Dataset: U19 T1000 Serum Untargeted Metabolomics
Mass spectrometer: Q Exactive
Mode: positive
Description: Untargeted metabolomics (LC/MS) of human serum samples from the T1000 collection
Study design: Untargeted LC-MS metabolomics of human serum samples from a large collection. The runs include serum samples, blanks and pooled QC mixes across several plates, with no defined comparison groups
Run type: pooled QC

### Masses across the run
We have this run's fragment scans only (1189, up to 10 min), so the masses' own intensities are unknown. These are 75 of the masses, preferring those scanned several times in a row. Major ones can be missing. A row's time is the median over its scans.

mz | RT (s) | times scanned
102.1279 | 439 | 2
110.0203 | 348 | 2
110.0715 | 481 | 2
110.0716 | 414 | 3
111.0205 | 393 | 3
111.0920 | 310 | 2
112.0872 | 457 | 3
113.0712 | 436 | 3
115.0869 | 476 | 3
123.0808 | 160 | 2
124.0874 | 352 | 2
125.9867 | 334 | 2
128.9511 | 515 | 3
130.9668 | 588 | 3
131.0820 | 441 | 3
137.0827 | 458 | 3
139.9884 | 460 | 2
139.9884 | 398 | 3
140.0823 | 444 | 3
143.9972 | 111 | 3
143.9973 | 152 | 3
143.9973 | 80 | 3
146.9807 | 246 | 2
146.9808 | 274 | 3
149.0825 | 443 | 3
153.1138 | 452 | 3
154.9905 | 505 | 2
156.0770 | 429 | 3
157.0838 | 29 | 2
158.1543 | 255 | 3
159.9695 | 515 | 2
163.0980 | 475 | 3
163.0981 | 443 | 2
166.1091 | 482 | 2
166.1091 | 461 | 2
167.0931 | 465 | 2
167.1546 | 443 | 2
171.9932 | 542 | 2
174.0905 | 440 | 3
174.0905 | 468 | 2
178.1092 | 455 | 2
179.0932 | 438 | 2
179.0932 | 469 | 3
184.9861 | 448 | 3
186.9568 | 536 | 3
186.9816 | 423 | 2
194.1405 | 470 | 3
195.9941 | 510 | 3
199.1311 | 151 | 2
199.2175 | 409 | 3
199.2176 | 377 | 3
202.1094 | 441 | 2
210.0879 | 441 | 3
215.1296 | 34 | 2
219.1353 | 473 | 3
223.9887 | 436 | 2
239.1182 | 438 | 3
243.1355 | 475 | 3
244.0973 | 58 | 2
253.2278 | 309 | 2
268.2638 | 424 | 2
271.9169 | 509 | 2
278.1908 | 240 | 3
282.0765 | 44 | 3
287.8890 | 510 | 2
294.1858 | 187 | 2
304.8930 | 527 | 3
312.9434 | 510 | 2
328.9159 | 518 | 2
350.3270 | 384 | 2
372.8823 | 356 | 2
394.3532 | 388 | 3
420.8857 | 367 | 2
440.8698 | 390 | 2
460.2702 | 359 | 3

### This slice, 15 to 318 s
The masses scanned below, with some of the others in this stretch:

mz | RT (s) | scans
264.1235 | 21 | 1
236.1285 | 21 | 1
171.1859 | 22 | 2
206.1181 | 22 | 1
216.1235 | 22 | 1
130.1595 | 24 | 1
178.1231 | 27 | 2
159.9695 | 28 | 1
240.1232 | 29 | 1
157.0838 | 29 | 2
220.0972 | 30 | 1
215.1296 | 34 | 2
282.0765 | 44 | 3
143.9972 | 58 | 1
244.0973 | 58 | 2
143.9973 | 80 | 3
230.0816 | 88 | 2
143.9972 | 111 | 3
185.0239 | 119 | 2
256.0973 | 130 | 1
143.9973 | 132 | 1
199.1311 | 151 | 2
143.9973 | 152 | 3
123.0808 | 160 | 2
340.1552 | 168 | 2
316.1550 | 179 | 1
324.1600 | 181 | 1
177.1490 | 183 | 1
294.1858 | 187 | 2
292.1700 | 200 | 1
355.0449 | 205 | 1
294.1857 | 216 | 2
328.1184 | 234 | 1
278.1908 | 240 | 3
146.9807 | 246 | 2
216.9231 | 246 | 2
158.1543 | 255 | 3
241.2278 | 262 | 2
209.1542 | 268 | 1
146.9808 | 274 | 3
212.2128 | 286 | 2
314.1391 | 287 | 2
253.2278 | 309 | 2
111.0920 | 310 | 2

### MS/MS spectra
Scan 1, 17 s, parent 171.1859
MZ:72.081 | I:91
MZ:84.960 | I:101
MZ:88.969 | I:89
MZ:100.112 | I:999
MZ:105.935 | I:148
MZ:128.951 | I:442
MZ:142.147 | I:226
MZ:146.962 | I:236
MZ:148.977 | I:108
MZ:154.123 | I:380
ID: Ion C10H23N2+, likely [M+H]+ of C10H22N2; structure open. Much of the strong signal is not assigned to this ion.

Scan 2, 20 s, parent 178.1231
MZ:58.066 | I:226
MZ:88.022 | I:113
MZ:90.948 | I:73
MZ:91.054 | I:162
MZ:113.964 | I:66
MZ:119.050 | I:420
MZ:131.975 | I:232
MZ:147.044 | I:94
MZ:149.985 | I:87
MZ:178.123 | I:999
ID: Ion formula C11H16NO+; adduct and structure open.

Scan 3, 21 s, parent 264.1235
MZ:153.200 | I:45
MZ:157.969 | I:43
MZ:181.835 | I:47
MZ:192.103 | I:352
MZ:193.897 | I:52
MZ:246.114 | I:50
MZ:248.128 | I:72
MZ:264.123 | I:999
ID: Tentative composition C14H18NO4+. Confidence 0.90.
Assigned peaks:
  192.103 C11H14NO2+ loss of C3H4O2
  246.114 C14H16NO3+ loss of H2O
  264.123 C14H18NO4+ (precursor)
Structure candidates for C14H17NO4 [M+H]+, most likely first:
  Cc1cc2c(c(=O)n1CCC(=O)O)C=CC(C)(C)O2 (0.14)
  not listed (0.86)

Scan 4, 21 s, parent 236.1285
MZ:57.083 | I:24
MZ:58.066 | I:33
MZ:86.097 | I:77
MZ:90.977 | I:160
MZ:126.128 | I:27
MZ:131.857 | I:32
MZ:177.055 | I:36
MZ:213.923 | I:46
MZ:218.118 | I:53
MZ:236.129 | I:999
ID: Neutral losses: H2O to 218.118, C3H9N to 177.055. Low-mass fragments fit 126.128 C8H16N+, 86.097 C5H12N+, 58.066 C3H8N+. Possible markers: 86.097 (leucine or isoleucine immonium).

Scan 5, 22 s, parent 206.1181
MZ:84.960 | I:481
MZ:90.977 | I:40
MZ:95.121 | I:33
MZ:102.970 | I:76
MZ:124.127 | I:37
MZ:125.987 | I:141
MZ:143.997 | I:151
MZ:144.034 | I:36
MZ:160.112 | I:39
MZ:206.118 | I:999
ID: Ion formula C12H16NO2+; adduct and structure open. This ion alone may not settle the call.

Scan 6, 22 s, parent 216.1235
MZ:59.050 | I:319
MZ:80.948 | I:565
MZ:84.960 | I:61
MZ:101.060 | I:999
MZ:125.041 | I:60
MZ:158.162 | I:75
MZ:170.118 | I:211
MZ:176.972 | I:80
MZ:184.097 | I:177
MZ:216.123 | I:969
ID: [M+H]+ of C10H17NO4; best candidate, uncertain: 1-(4-methoxy-4-oxobutyl)pyrrolidine-2-carboxylic acid, COC(=O)CCCN1CCCC1C(=O)O. Confidence 0.64.
Assigned peaks:
  59.050 C3H7O+
  101.060 C5H9O2+
  170.118 C9H16NO2+ loss of CH2O2
  184.097 C9H14NO3+ loss of CH4O
  216.123 C10H18NO4+ (precursor)
Structure candidates for C10H17NO4 [M+H]+, most likely first:
  1-(4-methoxy-4-oxobutyl)pyrrolidine-2-carboxylic acid, COC(=O)CCCN1CCCC1C(=O)O (0.64)
  not listed (0.36)

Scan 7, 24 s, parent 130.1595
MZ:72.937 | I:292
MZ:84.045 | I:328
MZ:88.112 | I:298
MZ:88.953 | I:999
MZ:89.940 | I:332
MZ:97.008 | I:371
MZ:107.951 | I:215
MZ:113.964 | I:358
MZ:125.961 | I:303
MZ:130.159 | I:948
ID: Tentative composition C8H20N+. This scan alone may not settle the call. Much of the strong signal is not assigned to this ion.

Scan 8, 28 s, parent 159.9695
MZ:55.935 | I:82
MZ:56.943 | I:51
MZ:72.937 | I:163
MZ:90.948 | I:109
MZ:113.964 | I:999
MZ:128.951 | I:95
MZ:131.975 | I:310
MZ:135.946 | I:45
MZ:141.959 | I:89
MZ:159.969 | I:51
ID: Likely inorganic or metal-containing ion. Confidence 0.80.

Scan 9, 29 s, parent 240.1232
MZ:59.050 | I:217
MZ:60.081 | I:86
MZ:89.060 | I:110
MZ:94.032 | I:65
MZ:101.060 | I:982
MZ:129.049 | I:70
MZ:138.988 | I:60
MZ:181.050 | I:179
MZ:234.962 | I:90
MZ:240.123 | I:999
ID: Tentative composition C12H18NO4+. Confidence 0.61.
Assigned peaks:
  59.050 C3H7O+
  60.081 C3H10N+
  89.060 C4H9O2+
  101.060 C5H9O2+
  181.050 C9H9O4+ loss of C3H9N
  240.123 C12H18NO4+ (precursor)

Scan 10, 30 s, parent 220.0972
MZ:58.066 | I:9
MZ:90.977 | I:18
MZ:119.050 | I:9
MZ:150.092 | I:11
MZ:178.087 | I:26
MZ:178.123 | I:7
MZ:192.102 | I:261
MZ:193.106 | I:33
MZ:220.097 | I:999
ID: Tentative composition C12H14NO3+. Confidence 0.83.
Assigned peaks:
  150.092 C9H12NO+ loss of C3H2O2
  178.087 C10H12NO2+ loss of C2H2O
  192.102 C11H14NO2+ loss of CO
  220.097 C12H14NO3+ (precursor)

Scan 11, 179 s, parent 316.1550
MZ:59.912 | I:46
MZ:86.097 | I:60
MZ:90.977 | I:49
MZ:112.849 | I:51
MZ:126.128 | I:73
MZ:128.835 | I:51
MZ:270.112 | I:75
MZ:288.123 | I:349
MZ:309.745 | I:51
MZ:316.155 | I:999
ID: Ion formula C18H22NO4+; adduct and structure open. Confidence 0.94.
Assigned peaks:
  86.097 C5H12N+
  126.128 C8H16N+
  270.112 C16H16NO3+ loss of C2H6O
  288.123 C16H18NO4+ loss of C2H4
  316.155 C18H22NO4+ (precursor)

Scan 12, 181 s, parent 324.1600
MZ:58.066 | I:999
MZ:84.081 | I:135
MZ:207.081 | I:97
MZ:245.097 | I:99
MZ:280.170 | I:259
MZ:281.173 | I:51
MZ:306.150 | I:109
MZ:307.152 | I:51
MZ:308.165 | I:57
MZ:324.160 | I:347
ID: Ion C20H22NO3+, likely [M+H]+ of C20H21NO3; structure open. Confidence 0.77.
Assigned peaks:
  58.066 C3H8N+
  84.081 C5H10N+
  207.081 C15H11O+
  245.097 C18H13O+
  280.170 C19H22NO+ loss of CO2
  306.150 C20H20NO2+ loss of H2O
  324.160 C20H22NO3+ (precursor)
Structure candidates for C20H21NO3 [M+H]+, most likely first:
  CN(C)CCC=C1c2ccccc2COc2ccc(C(=O)O)cc21 (0.40)
  not listed (0.60)

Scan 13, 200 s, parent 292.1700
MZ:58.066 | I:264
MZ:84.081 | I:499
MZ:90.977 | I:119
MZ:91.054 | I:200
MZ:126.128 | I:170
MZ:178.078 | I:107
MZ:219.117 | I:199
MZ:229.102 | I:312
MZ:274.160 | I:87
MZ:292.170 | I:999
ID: Ion C20H22NO+, likely [M+H]+ of C20H21NO; structure open. Confidence 0.90.
Assigned peaks:
  58.066 C3H8N+
  84.081 C5H10N+
  91.054 C7H7+
  126.128 C8H16N+
  178.078 C14H10+•
  219.117 C17H15+ loss of C3H7NO
  229.102 C18H13+
  274.160 C20H20N+ loss of H2O
  292.170 C20H22NO+ (precursor)
Structure candidates for C20H21NO [M+H]+, most likely first:
  CN(C)CCC=C1c2ccccc2C2OC2c2ccccc21 (0.22)
  CN(C)CCC=C1c2ccccc2CC(=O)c2ccccc21 (in silico) (0.06)
  CN(C)CC1CC2=C(O1)c1ccccc1Cc1ccccc12 (0.03)
  not listed (0.69)

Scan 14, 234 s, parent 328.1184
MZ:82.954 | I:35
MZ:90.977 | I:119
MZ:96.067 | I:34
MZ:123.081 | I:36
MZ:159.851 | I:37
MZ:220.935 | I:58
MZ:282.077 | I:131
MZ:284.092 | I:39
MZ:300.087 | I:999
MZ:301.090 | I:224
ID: Ion C18H18NO5+, likely [M+H]+ of C18H17NO5; structure open. Confidence 0.91.
Assigned peaks:
  282.077 C16H12NO4+ loss of C2H6O
  300.087 C16H14NO5+ loss of C2H4

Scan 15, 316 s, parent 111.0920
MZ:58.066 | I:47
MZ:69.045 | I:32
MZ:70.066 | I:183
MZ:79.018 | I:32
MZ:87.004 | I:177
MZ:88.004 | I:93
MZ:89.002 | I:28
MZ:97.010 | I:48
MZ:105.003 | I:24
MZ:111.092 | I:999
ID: Tentative composition C6H11N2+.

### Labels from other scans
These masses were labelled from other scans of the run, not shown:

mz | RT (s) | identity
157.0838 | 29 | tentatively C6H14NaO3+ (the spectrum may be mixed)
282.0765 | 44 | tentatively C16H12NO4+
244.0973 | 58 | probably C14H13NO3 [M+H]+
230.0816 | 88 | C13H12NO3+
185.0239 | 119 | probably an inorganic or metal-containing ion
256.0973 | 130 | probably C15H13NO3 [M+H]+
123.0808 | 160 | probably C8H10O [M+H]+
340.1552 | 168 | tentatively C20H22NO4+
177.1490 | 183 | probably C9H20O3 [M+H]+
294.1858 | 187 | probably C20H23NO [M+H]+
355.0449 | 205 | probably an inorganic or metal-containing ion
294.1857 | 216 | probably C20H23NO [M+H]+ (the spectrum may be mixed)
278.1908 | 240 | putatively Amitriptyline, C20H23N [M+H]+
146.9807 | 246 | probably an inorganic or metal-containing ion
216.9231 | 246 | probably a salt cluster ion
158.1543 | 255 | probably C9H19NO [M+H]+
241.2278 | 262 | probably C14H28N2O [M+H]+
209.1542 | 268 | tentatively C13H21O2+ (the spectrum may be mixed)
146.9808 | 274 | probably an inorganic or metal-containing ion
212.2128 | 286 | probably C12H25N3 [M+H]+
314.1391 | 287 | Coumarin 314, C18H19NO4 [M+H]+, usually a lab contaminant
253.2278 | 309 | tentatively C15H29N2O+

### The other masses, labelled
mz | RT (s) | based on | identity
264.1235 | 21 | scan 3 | tentatively C14H18NO4+
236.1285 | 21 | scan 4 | not assigned
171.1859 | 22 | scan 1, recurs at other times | probably C10H22N2 [M+H]+ (the spectrum may be mixed) (perhaps background, or a peak's tail)
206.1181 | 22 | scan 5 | probably C12H16NO2+
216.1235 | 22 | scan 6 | tentatively 1-(4-methoxy-4-oxobutyl)pyrrolidine-2-carboxylic acid, C10H17NO4 [M+H]+
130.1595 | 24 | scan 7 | tentatively C8H20N+ (the spectrum may be mixed)
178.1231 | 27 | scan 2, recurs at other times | probably C11H16NO+ (perhaps background, or a peak's tail)
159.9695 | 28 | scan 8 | probably an inorganic or metal-containing ion
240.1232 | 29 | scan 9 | tentatively C12H18NO4+
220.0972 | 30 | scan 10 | tentatively C12H14NO3+
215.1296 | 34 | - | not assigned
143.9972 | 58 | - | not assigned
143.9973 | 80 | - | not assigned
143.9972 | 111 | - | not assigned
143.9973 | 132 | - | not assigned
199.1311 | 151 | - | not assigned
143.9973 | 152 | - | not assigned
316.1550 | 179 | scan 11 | C18H22NO4+
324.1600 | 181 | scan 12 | probably C20H21NO3 [M+H]+
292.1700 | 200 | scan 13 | probably C20H21NO [M+H]+
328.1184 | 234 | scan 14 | probably C18H17NO5 [M+H]+
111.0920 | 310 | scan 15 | tentatively C6H11N2+